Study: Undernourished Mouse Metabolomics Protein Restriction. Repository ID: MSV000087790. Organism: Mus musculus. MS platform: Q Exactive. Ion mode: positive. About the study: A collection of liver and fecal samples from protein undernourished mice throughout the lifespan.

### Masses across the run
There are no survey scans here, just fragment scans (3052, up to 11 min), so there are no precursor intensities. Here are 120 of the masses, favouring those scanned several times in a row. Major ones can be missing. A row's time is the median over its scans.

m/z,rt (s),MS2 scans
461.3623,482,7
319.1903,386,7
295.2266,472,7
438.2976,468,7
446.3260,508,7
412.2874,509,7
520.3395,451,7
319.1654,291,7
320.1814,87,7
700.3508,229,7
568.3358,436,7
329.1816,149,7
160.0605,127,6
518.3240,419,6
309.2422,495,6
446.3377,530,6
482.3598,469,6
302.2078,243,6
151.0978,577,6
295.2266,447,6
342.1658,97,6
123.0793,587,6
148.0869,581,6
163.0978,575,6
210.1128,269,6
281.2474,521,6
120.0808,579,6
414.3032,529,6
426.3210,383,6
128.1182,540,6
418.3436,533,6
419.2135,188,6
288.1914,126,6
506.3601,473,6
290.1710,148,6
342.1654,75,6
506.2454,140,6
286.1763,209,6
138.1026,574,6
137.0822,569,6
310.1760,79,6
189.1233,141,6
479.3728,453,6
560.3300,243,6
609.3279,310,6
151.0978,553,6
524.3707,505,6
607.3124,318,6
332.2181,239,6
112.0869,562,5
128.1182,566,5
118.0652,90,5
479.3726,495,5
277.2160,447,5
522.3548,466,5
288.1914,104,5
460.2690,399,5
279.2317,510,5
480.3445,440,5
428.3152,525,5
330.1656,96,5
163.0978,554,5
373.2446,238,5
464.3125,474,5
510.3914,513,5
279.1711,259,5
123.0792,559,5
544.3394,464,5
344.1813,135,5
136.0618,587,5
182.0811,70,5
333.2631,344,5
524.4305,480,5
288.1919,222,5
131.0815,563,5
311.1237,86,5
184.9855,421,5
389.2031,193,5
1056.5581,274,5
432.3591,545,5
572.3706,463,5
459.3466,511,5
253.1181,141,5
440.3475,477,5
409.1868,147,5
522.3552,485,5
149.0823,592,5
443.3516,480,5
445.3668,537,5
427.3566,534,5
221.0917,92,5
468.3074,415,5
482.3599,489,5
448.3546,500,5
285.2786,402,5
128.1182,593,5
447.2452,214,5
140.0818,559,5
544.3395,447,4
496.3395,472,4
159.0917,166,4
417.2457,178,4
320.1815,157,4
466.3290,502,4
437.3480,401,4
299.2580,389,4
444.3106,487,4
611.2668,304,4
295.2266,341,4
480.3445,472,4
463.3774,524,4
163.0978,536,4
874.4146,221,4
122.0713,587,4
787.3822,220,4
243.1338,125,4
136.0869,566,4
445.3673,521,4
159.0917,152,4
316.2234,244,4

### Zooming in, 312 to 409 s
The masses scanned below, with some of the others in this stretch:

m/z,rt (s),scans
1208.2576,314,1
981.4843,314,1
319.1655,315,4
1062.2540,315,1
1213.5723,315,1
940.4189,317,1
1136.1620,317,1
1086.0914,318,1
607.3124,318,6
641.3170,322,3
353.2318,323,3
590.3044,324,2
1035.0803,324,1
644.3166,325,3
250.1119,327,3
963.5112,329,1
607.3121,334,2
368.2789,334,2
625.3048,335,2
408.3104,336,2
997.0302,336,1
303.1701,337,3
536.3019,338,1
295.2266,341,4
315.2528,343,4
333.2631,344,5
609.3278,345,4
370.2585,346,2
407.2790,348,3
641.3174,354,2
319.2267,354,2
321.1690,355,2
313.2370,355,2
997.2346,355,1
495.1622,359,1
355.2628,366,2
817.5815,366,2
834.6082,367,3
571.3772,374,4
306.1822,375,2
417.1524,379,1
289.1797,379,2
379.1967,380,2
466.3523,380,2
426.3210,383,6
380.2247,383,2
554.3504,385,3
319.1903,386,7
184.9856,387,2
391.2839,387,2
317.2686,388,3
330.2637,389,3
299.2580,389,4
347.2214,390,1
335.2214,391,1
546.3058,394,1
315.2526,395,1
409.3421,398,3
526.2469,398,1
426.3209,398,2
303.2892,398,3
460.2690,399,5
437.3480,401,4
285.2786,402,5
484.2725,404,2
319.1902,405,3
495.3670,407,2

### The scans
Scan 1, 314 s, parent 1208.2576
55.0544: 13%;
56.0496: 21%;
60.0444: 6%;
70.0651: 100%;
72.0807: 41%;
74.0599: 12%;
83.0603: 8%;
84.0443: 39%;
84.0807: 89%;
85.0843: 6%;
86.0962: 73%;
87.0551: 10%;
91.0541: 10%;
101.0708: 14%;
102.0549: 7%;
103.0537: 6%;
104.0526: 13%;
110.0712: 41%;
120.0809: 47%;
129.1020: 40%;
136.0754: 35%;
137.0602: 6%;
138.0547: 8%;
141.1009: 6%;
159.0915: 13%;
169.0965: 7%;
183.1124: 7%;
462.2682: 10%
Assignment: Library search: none. No confident formula. Small ions: 159.0915 C10H11N2+, 138.0547 C7H8NO2+, 137.0602 C8H9O2+, 136.0754 C8H10NO+, 129.1020 C6H13N2O+, 120.0809 C8H10N+, 110.0712 C5H8N3+, 103.0537 C8H7+, 102.0549 C4H8NO2+, 101.0708 C4H9N2O+, 91.0541 C7H7+, 87.0551 C3H7N2O+, 86.0962 C5H12N+, 84.0807 C5H10N+, 84.0443 C4H6NO+, 83.0603 C4H7N2+, 74.0599 C3H8NO+, 72.0807 C4H10N+, 70.0651 C4H8N+, 60.0444 C2H6NO+, 56.0496 C3H6N+, 55.0544 C4H7+. Commonly read as 136.0754 (tyrosine immonium), 120.0809 (phenylalanine immonium), 110.0712 (histidine immonium), though other structures fit.

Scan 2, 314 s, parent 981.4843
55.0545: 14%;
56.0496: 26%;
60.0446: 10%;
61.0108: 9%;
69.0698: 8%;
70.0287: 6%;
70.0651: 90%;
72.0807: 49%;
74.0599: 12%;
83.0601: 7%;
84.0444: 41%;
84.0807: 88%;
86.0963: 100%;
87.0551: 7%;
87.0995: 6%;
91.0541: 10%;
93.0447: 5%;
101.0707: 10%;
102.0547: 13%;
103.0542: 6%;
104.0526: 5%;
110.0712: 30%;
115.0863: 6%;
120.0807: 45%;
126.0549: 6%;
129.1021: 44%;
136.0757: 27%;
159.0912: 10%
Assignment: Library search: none. No confident formula. Small ions: 159.0912 C10H11N2+, 136.0757 C8H10NO+, 129.1021 C6H13N2O+, 126.0549 C6H8NO2+, 120.0807 C8H10N+, 115.0863 C5H11N2O+, 110.0712 C5H8N3+, 103.0542 C8H7+, 102.0547 C4H8NO2+, 101.0707 C4H9N2O+, 93.0447 C5H5N2+, 91.0541 C7H7+, 87.0551 C3H7N2O+, 86.0963 C5H12N+, 84.0807 C5H10N+, 84.0444 C4H6NO+, 83.0601 C4H7N2+, 74.0599 C3H8NO+, 72.0807 C4H10N+, 70.0651 C4H8N+, 70.0287 C3H4NO+, 69.0698 C5H9+, 60.0446 C2H6NO+, 56.0496 C3H6N+, 55.0545 C4H7+. Commonly read as 136.0757 (tyrosine immonium), 120.0807 (phenylalanine immonium), 110.0712 (histidine immonium), though other structures fit.

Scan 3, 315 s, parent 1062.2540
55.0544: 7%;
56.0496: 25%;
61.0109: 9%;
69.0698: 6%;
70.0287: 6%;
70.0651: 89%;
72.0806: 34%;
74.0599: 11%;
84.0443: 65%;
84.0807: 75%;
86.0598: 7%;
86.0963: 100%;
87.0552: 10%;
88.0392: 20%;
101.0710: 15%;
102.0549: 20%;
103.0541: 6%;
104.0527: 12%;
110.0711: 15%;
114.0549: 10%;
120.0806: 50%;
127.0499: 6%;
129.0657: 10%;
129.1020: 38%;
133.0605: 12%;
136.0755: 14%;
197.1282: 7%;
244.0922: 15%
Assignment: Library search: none. No confident formula. Small ions: 136.0755 C8H10NO+, 129.1020 C6H13N2O+, 129.0657 C5H9N2O2+, 127.0499 C5H7N2O2+, 120.0806 C8H10N+, 114.0549 C5H8NO2+, 110.0711 C5H8N3+, 103.0541 C8H7+, 102.0549 C4H8NO2+, 101.0710 C4H9N2O+, 88.0392 C3H6NO2+, 87.0552 C3H7N2O+, 86.0963 C5H12N+, 86.0598 C4H8NO+, 84.0807 C5H10N+, 84.0443 C4H6NO+, 74.0599 C3H8NO+, 72.0806 C4H10N+, 70.0651 C4H8N+, 70.0287 C3H4NO+, 69.0698 C5H9+, 56.0496 C3H6N+, 55.0544 C4H7+. Commonly read as 120.0806 (phenylalanine immonium), 86.0963 (leucine or isoleucine immonium), 84.0807 (lysine or pipecolate immonium), though other structures fit.

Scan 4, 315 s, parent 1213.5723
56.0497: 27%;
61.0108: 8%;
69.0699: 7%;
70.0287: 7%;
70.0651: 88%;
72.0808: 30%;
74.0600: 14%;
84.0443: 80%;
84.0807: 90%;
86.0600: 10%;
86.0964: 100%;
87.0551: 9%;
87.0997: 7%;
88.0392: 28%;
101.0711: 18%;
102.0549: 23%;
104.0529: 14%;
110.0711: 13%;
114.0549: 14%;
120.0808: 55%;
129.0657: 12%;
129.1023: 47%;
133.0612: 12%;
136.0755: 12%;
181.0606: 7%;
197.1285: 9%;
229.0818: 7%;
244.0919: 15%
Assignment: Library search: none. No confident formula. Small ions: 136.0755 C8H10NO+, 129.1023 C6H13N2O+, 129.0657 C5H9N2O2+, 120.0808 C8H10N+, 114.0549 C5H8NO2+, 110.0711 C5H8N3+, 102.0549 C4H8NO2+, 101.0711 C4H9N2O+, 88.0392 C3H6NO2+, 87.0551 C3H7N2O+, 86.0964 C5H12N+, 86.0600 C4H8NO+, 84.0807 C5H10N+, 84.0443 C4H6NO+, 74.0600 C3H8NO+, 72.0808 C4H10N+, 70.0651 C4H8N+, 70.0287 C3H4NO+, 69.0699 C5H9+, 56.0497 C3H6N+. Commonly read as 120.0808 (phenylalanine immonium), 86.0964 (leucine or isoleucine immonium), 84.0807 (lysine or pipecolate immonium), though other structures fit.

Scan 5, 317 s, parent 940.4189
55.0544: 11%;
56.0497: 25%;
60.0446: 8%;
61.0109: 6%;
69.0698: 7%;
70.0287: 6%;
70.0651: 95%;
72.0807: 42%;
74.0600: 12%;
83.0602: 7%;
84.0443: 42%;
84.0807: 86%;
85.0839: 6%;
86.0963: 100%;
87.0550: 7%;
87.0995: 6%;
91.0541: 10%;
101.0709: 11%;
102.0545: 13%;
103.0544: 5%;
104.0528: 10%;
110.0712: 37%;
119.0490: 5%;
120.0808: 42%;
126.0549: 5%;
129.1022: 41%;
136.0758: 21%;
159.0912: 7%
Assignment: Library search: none. No confident formula. Small ions: 159.0912 C10H11N2+, 136.0758 C8H10NO+, 129.1022 C6H13N2O+, 120.0808 C8H10N+, 110.0712 C5H8N3+, 102.0545 C4H8NO2+, 101.0709 C4H9N2O+, 91.0541 C7H7+, 87.0550 C3H7N2O+, 86.0963 C5H12N+, 84.0807 C5H10N+, 84.0443 C4H6NO+, 83.0602 C4H7N2+, 74.0600 C3H8NO+, 72.0807 C4H10N+, 70.0651 C4H8N+, 70.0287 C3H4NO+, 69.0698 C5H9+, 60.0446 C2H6NO+, 56.0497 C3H6N+, 55.0544 C4H7+. Commonly read as 136.0758 (tyrosine immonium), 120.0808 (phenylalanine immonium), 110.0712 (histidine immonium), though other structures fit.

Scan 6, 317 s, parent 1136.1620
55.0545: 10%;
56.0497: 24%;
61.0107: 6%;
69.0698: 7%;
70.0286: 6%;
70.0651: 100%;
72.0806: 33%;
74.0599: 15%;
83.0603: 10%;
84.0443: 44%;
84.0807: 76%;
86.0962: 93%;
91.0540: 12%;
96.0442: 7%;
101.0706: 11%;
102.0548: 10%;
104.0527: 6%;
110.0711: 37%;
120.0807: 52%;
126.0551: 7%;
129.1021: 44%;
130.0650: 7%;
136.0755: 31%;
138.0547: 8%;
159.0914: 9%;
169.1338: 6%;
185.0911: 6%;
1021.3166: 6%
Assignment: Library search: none. No confident formula. Small ions: 169.1338 C9H17N2O+, 159.0914 C10H11N2+, 138.0547 C7H8NO2+, 136.0755 C8H10NO+, 130.0650 C9H8N+, 129.1021 C6H13N2O+, 126.0551 C6H8NO2+, 120.0807 C8H10N+, 110.0711 C5H8N3+, 102.0548 C4H8NO2+, 101.0706 C4H9N2O+, 96.0442 C5H6NO+, 91.0540 C7H7+, 86.0962 C5H12N+, 84.0807 C5H10N+, 84.0443 C4H6NO+, 83.0603 C4H7N2+, 74.0599 C3H8NO+, 72.0806 C4H10N+, 70.0651 C4H8N+, 70.0286 C3H4NO+, 69.0698 C5H9+, 56.0497 C3H6N+, 55.0545 C4H7+. Commonly read as 136.0755 (tyrosine immonium), 120.0807 (phenylalanine immonium), 110.0711 (histidine immonium), though other structures fit.

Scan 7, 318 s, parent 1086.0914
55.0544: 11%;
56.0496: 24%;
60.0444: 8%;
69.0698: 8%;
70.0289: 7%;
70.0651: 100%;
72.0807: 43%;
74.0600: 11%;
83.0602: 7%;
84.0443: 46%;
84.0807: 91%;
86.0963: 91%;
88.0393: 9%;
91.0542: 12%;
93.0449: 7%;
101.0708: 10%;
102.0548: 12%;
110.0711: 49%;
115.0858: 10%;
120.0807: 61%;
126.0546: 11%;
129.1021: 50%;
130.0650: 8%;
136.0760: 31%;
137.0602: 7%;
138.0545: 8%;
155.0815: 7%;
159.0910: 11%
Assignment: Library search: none. No confident formula. Small ions: 159.0910 C10H11N2+, 155.0815 C7H11N2O2+, 138.0545 C7H8NO2+, 137.0602 C8H9O2+, 136.0760 C8H10NO+, 130.0650 C9H8N+, 129.1021 C6H13N2O+, 126.0546 C6H8NO2+, 120.0807 C8H10N+, 110.0711 C5H8N3+, 102.0548 C4H8NO2+, 101.0708 C4H9N2O+, 93.0449 C5H5N2+, 91.0542 C7H7+, 88.0393 C3H6NO2+, 86.0963 C5H12N+, 84.0807 C5H10N+, 84.0443 C4H6NO+, 83.0602 C4H7N2+, 74.0600 C3H8NO+, 72.0807 C4H10N+, 70.0651 C4H8N+, 70.0289 C3H4NO+, 69.0698 C5H9+, 60.0444 C2H6NO+, 56.0496 C3H6N+, 55.0544 C4H7+. Commonly read as 136.0760 (tyrosine immonium), 120.0807 (phenylalanine immonium), 110.0711 (histidine immonium), though other structures fit.

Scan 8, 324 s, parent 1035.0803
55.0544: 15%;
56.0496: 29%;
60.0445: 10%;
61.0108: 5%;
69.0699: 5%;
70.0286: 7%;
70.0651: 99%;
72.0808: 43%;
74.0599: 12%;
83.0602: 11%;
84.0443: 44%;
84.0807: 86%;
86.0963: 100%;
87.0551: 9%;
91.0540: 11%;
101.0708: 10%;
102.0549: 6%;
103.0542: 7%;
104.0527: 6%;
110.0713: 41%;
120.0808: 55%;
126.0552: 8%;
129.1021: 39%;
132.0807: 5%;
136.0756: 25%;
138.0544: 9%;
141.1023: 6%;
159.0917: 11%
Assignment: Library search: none. No confident formula. Small ions: 159.0917 C10H11N2+, 141.1023 C7H13N2O+, 136.0756 C8H10NO+, 129.1021 C6H13N2O+, 126.0552 C6H8NO2+, 120.0808 C8H10N+, 110.0713 C5H8N3+, 103.0542 C8H7+, 102.0549 C4H8NO2+, 101.0708 C4H9N2O+, 91.0540 C7H7+, 87.0551 C3H7N2O+, 86.0963 C5H12N+, 84.0807 C5H10N+, 84.0443 C4H6NO+, 83.0602 C4H7N2+, 74.0599 C3H8NO+, 72.0808 C4H10N+, 70.0651 C4H8N+, 70.0286 C3H4NO+, 69.0699 C5H9+, 60.0445 C2H6NO+, 56.0496 C3H6N+, 55.0544 C4H7+. Commonly read as 136.0756 (tyrosine immonium), 120.0808 (phenylalanine immonium), 110.0713 (histidine immonium), though other structures fit.

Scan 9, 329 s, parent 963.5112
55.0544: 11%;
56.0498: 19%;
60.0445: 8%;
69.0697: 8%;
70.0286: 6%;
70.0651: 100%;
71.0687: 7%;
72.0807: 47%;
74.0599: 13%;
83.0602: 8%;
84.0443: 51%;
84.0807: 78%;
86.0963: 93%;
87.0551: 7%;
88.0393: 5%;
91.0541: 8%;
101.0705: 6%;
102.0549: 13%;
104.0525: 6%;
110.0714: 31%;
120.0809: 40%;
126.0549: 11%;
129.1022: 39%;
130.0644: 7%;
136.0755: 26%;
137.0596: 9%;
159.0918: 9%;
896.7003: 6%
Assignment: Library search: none. No confident formula. Small ions: 159.0918 C10H11N2+, 136.0755 C8H10NO+, 130.0644 C9H8N+, 129.1022 C6H13N2O+, 126.0549 C6H8NO2+, 120.0809 C8H10N+, 110.0714 C5H8N3+, 102.0549 C4H8NO2+, 101.0705 C4H9N2O+, 91.0541 C7H7+, 88.0393 C3H6NO2+, 87.0551 C3H7N2O+, 86.0963 C5H12N+, 84.0807 C5H10N+, 84.0443 C4H6NO+, 83.0602 C4H7N2+, 74.0599 C3H8NO+, 72.0807 C4H10N+, 70.0651 C4H8N+, 70.0286 C3H4NO+, 69.0697 C5H9+, 60.0445 C2H6NO+, 56.0498 C3H6N+, 55.0544 C4H7+. Commonly read as 136.0755 (tyrosine immonium), 120.0809 (phenylalanine immonium), 110.0714 (histidine immonium), though other structures fit.

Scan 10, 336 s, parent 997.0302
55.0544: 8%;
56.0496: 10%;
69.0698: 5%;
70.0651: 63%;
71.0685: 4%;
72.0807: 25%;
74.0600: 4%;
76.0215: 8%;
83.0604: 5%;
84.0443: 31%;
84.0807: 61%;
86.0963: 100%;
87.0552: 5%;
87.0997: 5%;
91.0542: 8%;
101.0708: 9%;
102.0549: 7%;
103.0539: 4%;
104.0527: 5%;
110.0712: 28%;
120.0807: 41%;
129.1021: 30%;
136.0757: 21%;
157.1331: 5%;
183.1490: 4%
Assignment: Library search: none. No confident formula. Small ions: 136.0757 C8H10NO+, 129.1021 C6H13N2O+, 120.0807 C8H10N+, 110.0712 C5H8N3+, 102.0549 C4H8NO2+, 101.0708 C4H9N2O+, 91.0542 C7H7+, 87.0552 C3H7N2O+, 86.0963 C5H12N+, 84.0807 C5H10N+, 84.0443 C4H6NO+, 83.0604 C4H7N2+, 72.0807 C4H10N+, 70.0651 C4H8N+, 69.0698 C5H9+, 56.0496 C3H6N+, 55.0544 C4H7+. Commonly read as 136.0757 (tyrosine immonium), 120.0807 (phenylalanine immonium), 110.0712 (histidine immonium), though other structures fit.

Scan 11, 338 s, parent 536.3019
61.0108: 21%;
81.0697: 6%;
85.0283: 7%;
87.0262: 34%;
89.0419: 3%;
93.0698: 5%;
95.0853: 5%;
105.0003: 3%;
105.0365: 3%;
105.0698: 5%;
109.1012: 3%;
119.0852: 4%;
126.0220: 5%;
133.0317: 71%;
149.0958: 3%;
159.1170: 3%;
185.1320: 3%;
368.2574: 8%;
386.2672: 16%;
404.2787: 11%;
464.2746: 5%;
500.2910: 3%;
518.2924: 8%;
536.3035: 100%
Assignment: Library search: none. Candidate ion formulas, none certain: C29H46NO6S+ 0.56. Under C29H46NO6S+: fragment formulas: 518.2924 C29H44NO5S+, 404.2787 C24H38NO4+, 386.2672 C24H36NO3+, 368.2574 C24H34NO2+, 185.1320 C14H17+, 159.1170 C12H15+, 149.0958 C10H13O+, 133.0317 C5H9O2S+, 126.0220 C2H8NO3S+, 119.0852 C9H11+, 109.1012 C8H13+, 105.0698 C8H9+, 105.0365 C4H9OS+, 105.0003 C3H5O2S+, 95.0853 C7H11+, 93.0698 C7H9+, 89.0419 C4H9S+, 87.0262 C4H7S+, 85.0283 C4H5O2+, 81.0697 C6H9+, 61.0108 C2H5S+. Losses from the precursor: H2O to 518.2924.

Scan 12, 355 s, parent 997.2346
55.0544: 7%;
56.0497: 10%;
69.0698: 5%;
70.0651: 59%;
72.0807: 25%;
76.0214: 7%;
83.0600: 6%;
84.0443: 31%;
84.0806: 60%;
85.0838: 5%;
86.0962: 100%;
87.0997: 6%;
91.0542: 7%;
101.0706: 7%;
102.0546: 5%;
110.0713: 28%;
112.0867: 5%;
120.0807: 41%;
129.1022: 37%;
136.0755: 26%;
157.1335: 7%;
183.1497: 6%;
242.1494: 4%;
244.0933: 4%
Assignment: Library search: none. No confident formula. Small ions: 157.1335 C8H17N2O+, 136.0755 C8H10NO+, 129.1022 C6H13N2O+, 120.0807 C8H10N+, 110.0713 C5H8N3+, 101.0706 C4H9N2O+, 91.0542 C7H7+, 86.0962 C5H12N+, 84.0806 C5H10N+, 84.0443 C4H6NO+, 83.0600 C4H7N2+, 72.0807 C4H10N+, 70.0651 C4H8N+, 56.0497 C3H6N+, 55.0544 C4H7+. Commonly read as 136.0755 (tyrosine immonium), 120.0807 (phenylalanine immonium), 110.0713 (histidine immonium), though other structures fit.

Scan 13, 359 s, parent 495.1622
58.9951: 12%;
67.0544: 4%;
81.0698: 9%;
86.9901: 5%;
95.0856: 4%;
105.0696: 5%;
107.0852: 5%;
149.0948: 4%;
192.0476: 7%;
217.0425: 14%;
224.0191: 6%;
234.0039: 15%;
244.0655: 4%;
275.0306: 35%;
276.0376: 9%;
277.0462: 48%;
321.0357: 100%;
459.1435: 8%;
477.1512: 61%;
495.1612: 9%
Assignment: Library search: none. Candidate ion formulas, none certain: C23H31N2O6S2+ 0.09. Losses from the precursor: H2O to 477.1512. Small ions: 105.0696 C8H9+, 81.0698 C6H9+.

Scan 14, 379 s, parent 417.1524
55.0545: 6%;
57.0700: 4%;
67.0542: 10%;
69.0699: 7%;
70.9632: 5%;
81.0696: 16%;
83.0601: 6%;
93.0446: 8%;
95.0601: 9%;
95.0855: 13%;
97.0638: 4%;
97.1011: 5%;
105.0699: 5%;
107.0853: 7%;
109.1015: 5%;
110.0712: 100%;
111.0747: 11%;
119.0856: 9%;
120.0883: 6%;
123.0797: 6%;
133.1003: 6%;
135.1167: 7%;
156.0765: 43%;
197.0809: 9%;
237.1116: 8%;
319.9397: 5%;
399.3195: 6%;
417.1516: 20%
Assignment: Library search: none. No confident formula. Small ions: 156.0765 C6H10N3O2+, 135.1167 C10H15+, 119.0856 C9H11+, 110.0712 C5H8N3+, 109.1015 C8H13+, 107.0853 C8H11+, 105.0699 C8H9+, 97.1011 C7H13+, 95.0855 C7H11+, 95.0601 C5H7N2+, 93.0446 C5H5N2+, 83.0601 C4H7N2+, 81.0696 C6H9+, 69.0699 C5H9+, 67.0542 C5H7+, 55.0545 C4H7+. Commonly read as 110.0712 (histidine immonium), though other structures fit.

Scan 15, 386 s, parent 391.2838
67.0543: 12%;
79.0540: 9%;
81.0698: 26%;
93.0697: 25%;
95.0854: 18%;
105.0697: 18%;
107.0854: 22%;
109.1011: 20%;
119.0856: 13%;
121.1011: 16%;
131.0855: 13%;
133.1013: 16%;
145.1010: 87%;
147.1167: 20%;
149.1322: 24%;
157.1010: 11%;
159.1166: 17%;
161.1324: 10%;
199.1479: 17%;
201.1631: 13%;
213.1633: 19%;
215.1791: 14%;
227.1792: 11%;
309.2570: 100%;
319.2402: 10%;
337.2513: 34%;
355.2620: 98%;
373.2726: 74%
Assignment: [M+H]+ of 12-Ketolithocholic acid (C24H38O4); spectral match. CC(CCC(=O)O)C1CCC2C3CCC4CC(O)CCC4(C)C3CC(=O)C12C. Class: Steroids and steroid derivatives.
Fragment ions: m/z 79.0540 C6H7+ | m/z 81.0698 C6H9+ | m/z 93.0697 C7H9+ | m/z 95.0854 C7H11+ | m/z 105.0697 C8H9+ | m/z 107.0854 C8H11+ | m/z 109.1011 C8H13+ | m/z 119.0856 C9H11+ | m/z 121.1011 C9H13+ | m/z 131.0855 C10H11+ | m/z 133.1013 C10H13+ | m/z 145.1010 C11H13+ | m/z 147.1167 C11H15+ | m/z 149.1322 C11H17+ | m/z 157.1010 C12H13+ | m/z 159.1166 C12H15+ | m/z 161.1324 C12H17+ | m/z 199.1479 C15H19+ | m/z 201.1631 C15H21+ | m/z 213.1633 C16H21+ | m/z 215.1791 C16H23+ | m/z 227.1792 C17H23+ | m/z 309.2570 C23H33+ | m/z 337.2513 C24H33O+ (3 H2O lost) | m/z 355.2620 C24H35O2+ (2 H2O lost) | m/z 373.2726 C24H37O3+ (H2O lost)

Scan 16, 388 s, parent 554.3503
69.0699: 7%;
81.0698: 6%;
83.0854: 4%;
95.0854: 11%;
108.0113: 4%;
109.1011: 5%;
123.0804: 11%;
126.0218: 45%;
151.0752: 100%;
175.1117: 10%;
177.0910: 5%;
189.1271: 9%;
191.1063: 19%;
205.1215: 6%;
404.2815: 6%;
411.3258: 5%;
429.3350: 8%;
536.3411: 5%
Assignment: Ion C30H52NO6S+, likely [M+H]+ of C30H51NO6S; structure open. Likely class: Prenol lipids.
Structure candidates for C30H51NO6S [M+H]+, most likely first: 20% Cc1c(O)cc2c(c1C)OC(C)(CCCC(C)CCCC(C)CCCC(C)C(=O)NCCS(=O)(=O)O)CC2 (in silico) | 80% other
Fragment ions: m/z 69.0699 C5H9+ | m/z 81.0698 C6H9+ | m/z 83.0854 C6H11+ | m/z 95.0854 C7H11+ | m/z 108.0113 C2H6NO2S+ | m/z 109.1011 C8H13+ | m/z 123.0804 C8H11O+ | m/z 126.0218 C2H8NO3S+ | m/z 151.0752 C9H11O2+ | m/z 175.1117 C12H15O+ | m/z 177.0910 C11H13O2+ | m/z 189.1271 C13H17O+ | m/z 191.1063 C12H15O2+ | m/z 205.1215 C13H17O2+ | m/z 404.2815 C21H42NO4S+ | m/z 411.3258 C28H43O2+ | m/z 429.3350 C28H45O3+ | m/z 536.3411 C30H50NO5S+ (H2O lost)

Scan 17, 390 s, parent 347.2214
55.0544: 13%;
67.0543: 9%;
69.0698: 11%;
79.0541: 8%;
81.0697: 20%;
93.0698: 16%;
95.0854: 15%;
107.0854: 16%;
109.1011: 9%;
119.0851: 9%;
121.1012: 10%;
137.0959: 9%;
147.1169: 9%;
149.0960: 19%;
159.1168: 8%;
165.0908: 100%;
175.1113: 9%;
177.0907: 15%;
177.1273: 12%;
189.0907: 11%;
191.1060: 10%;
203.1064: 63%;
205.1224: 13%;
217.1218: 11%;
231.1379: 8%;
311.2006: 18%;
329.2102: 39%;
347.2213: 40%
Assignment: Ion C21H31O4+, likely [M+H]+ of C21H30O4; structure open.
Structure candidates for C21H30O4 [M+H]+, most likely first: 13% Cc1c(C)c2c(c(C)c1O)C=CC(C)(CCCC(C)CCC(=O)O)O2 (in silico) | 87% other
Fragment ions: m/z 55.0544 C4H7+ | m/z 67.0543 C5H7+ | m/z 69.0698 C5H9+ | m/z 79.0541 C6H7+ | m/z 81.0697 C6H9+ | m/z 93.0698 C7H9+ | m/z 95.0854 C7H11+ | m/z 107.0854 C8H11+ | m/z 109.1011 C8H13+ | m/z 119.0851 C9H11+ | m/z 121.1012 C9H13+ | m/z 137.0959 C9H13O+ | m/z 147.1169 C11H15+ | m/z 149.0960 C10H13O+ | m/z 159.1168 C12H15+ | m/z 165.0908 C10H13O2+ | m/z 175.1113 C12H15O+ | m/z 177.0907 C11H13O2+ | m/z 177.1273 C12H17O+ | m/z 189.0907 C12H13O2+ | m/z 191.1060 C12H15O2+ | m/z 203.1064 C13H15O2+ | m/z 205.1224 C13H17O2+ | m/z 217.1218 C14H17O2+ | m/z 231.1379 C15H19O2+ | m/z 311.2006 C21H27O2+ (2 H2O lost) | m/z 329.2102 C21H29O3+ (H2O lost) | m/z 347.2213 C21H31O4+ precursor

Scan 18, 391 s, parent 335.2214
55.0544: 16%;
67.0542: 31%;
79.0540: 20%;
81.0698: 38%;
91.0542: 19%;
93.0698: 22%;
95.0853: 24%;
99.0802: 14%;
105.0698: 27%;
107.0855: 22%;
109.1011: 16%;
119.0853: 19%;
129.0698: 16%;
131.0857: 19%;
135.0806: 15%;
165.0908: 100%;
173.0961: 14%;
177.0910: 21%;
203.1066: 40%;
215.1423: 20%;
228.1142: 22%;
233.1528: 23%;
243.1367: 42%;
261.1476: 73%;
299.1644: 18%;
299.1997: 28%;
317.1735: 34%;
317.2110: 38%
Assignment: The ion is C20H31O4+.
Fragment ions: m/z 55.0544 C4H7+ | m/z 67.0542 C5H7+ | m/z 79.0540 C6H7+ | m/z 81.0698 C6H9+ | m/z 91.0542 C7H7+ | m/z 93.0698 C7H9+ | m/z 95.0853 C7H11+ | m/z 99.0802 C6H11O+ | m/z 105.0698 C8H9+ | m/z 107.0855 C8H11+ | m/z 109.1011 C8H13+ | m/z 119.0853 C9H11+ | m/z 129.0698 C10H9+ | m/z 131.0857 C10H11+ | m/z 135.0806 C9H11O+ | m/z 165.0908 C10H13O2+ | m/z 173.0961 C12H13O+ | m/z 177.0910 C11H13O2+ | m/z 203.1066 C13H15O2+ | m/z 215.1423 C15H19O+ | m/z 233.1528 C15H21O2+ | m/z 261.1476 C16H21O3+ (C4H10O lost) | m/z 299.1997 C20H27O2+ (2 H2O lost) | m/z 317.2110 C20H29O3+ (H2O lost)

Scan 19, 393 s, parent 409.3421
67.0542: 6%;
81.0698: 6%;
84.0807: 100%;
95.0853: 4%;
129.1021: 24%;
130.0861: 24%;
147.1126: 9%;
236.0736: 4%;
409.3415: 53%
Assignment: Ion C24H45N2O3+, likely [M+H]+ of C24H44N2O3; structure open. Likely class: Carboxylic acids and derivatives.
Fragment ions: m/z 67.0542 C5H7+ | m/z 81.0698 C6H9+ | m/z 84.0807 C5H10N+ | m/z 95.0853 C7H11+ | m/z 129.1021 C6H13N2O+ | m/z 130.0861 C6H12NO2+ | m/z 147.1126 C6H15N2O2+ | m/z 409.3415 C24H45N2O3+ precursor

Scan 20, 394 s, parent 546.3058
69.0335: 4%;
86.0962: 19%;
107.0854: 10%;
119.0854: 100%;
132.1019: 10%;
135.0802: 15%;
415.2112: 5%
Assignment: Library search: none. Candidate ion formulas, none certain: C30H44NO8+ 0.82. Under C30H44NO8+: fragments: 415.2112 C24H31O6+, 135.0802 C9H11O+, 119.0854 C9H11+, 107.0854 C8H11+, 69.0335 C4H5O+.

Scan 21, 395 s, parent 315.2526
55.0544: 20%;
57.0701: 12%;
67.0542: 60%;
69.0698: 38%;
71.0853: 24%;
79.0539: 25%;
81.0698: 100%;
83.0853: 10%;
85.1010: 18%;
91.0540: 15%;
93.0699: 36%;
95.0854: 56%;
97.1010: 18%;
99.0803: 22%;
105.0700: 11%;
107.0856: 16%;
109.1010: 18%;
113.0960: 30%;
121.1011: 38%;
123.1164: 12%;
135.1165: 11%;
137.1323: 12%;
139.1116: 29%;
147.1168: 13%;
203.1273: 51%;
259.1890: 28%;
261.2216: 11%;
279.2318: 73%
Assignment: Tentatively the lipid FA 18:1;O2 (C18H34O4, [M+H]+).
Fragment ions: m/z 55.0544 C4H7+ | m/z 57.0701 C4H9+ | m/z 67.0542 C5H7+ | m/z 69.0698 C5H9+ | m/z 71.0853 C5H11+ | m/z 79.0539 C6H7+ | m/z 81.0698 C6H9+ | m/z 83.0853 C6H11+ | m/z 85.1010 C6H13+ | m/z 91.0540 C7H7+ | m/z 93.0699 C7H9+ | m/z 95.0854 C7H11+ | m/z 97.1010 C7H13+ | m/z 99.0803 C6H11O+ | m/z 105.0700 C8H9+ | m/z 107.0856 C8H11+ | m/z 109.1010 C8H13+ | m/z 113.0960 C7H13O+ | m/z 121.1011 C9H13+ | m/z 123.1164 C9H15+ | m/z 135.1165 C10H15+ | m/z 137.1323 C10H17+ | m/z 139.1116 C9H15O+ | m/z 147.1168 C11H15+ | m/z 203.1273 C10H19O4+ | m/z 261.2216 C18H29O+ (3 H2O lost) | m/z 279.2318 C18H31O2+ (2 H2O lost)

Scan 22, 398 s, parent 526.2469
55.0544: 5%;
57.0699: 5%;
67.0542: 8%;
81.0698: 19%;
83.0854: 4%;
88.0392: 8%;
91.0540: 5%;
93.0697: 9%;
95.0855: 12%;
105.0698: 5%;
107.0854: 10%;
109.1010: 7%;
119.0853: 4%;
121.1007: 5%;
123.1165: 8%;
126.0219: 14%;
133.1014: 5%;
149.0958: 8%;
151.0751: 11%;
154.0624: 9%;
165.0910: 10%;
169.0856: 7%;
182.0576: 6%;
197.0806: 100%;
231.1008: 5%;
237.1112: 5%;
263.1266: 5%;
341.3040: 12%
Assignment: Best ion formula, uncertain: C26H40NO8S+.
Structure candidates for C26H39NO8S [M+H]+, most likely first: 20% COc1c(O)c(C)c(CC=C(C)CCC=C(C)CCC=C(C)C(=O)NCCS(=O)(=O)O)c(O)c1OC (in silico) | 80% other
Fragment ions: m/z 55.0544 C4H7+ | m/z 57.0699 C4H9+ | m/z 67.0542 C5H7+ | m/z 81.0698 C6H9+ | m/z 83.0854 C6H11+ | m/z 88.0392 C3H6NO2+ | m/z 91.0540 C7H7+ | m/z 93.0697 C7H9+ | m/z 95.0855 C7H11+ | m/z 105.0698 C8H9+ | m/z 107.0854 C8H11+ | m/z 109.1010 C8H13+ | m/z 119.0853 C9H11+ | m/z 121.1007 C9H13+ | m/z 123.1165 C9H15+ | m/z 126.0219 C2H8NO3S+ | m/z 133.1014 C10H13+ | m/z 149.0958 C10H13O+ | m/z 151.0751 C9H11O2+ | m/z 165.0910 C10H13O2+ | m/z 169.0856 C9H13O3+ | m/z 197.0806 C10H13O4+ | m/z 231.1008 C14H15O3+ | m/z 237.1112 C13H17O4+ | m/z 263.1266 C15H19O4+

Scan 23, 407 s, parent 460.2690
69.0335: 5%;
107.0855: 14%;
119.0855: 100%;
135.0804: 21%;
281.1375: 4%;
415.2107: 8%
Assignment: Best ion formula, uncertain: C26H38NO6+. This scan alone may not settle the call.
Fragment ions: m/z 69.0335 C4H5O+ | m/z 107.0855 C8H11+ | m/z 119.0855 C9H11+ | m/z 135.0804 C9H11O+ | m/z 281.1375 C15H21O5+ | m/z 415.2107 C24H31O6+ (C2H7N lost)

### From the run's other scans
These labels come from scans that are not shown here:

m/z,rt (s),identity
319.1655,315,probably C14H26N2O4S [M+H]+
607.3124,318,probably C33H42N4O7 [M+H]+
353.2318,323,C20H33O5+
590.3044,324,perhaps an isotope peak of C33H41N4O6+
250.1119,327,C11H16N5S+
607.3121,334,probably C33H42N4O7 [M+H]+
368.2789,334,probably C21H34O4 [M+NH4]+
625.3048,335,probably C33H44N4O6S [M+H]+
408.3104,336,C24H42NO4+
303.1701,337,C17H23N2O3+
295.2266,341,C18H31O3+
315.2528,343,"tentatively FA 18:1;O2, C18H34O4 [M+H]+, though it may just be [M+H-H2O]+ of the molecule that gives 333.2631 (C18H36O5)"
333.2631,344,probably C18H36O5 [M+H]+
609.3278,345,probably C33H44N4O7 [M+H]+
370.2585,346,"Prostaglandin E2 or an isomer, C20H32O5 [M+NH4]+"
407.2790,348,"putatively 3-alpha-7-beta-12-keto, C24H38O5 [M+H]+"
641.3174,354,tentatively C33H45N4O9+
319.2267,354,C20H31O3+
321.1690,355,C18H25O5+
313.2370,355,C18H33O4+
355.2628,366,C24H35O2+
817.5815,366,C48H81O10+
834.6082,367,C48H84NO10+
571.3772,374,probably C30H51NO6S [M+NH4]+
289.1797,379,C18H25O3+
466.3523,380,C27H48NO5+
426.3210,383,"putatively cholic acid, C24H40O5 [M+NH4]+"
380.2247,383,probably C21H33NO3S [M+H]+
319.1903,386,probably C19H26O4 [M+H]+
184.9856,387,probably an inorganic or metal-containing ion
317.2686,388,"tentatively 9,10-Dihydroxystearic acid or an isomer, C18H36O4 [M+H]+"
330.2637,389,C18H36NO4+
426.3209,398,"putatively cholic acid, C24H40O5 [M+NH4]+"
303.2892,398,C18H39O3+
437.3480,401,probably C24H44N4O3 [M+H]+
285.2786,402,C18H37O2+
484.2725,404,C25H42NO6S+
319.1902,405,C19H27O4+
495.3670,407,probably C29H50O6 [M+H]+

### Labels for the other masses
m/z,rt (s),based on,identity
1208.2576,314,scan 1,unlabelled
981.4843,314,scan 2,unlabelled
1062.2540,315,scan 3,unlabelled
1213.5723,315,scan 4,unlabelled
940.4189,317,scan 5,unlabelled
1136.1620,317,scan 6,unlabelled
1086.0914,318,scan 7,unlabelled
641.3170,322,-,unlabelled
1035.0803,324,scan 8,unlabelled
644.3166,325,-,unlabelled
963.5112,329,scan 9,unlabelled
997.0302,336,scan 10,unlabelled
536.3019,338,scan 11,unlabelled
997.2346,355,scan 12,unlabelled
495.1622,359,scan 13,unlabelled
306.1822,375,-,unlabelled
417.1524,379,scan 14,unlabelled
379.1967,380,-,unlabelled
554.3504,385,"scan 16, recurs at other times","probably C30H51NO6S [M+H]+ (perhaps background, or a peak's tail)"
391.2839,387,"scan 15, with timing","putatively 12-Ketolithocholic acid, C24H38O4 [M+H]+, though it may just be [M+H-H2O]+ of the molecule that gives 426.3210 (putatively cholic acid)"
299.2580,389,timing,"probably [M+H-H2O]+ of the molecule that gives 317.2686 (tentatively 9,10-Dihydroxystearic acid or an isomer)"
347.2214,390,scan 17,probably C21H30O4 [M+H]+
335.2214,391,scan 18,C20H31O4+
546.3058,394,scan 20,unlabelled
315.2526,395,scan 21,"tentatively FA 18:1;O2, C18H34O4 [M+H]+"
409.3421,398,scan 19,probably C24H44N2O3 [M+H]+
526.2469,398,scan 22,tentatively C26H40NO8S+
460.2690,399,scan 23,tentatively C26H38NO6+

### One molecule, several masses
- At 388 s, 2 masses probably come from one molecule, tentatively 9,10-Dihydroxystearic acid or an isomer (C18H36O4): 317.2686 [M+H]+ and 299.2580 [M+H-H2O]+.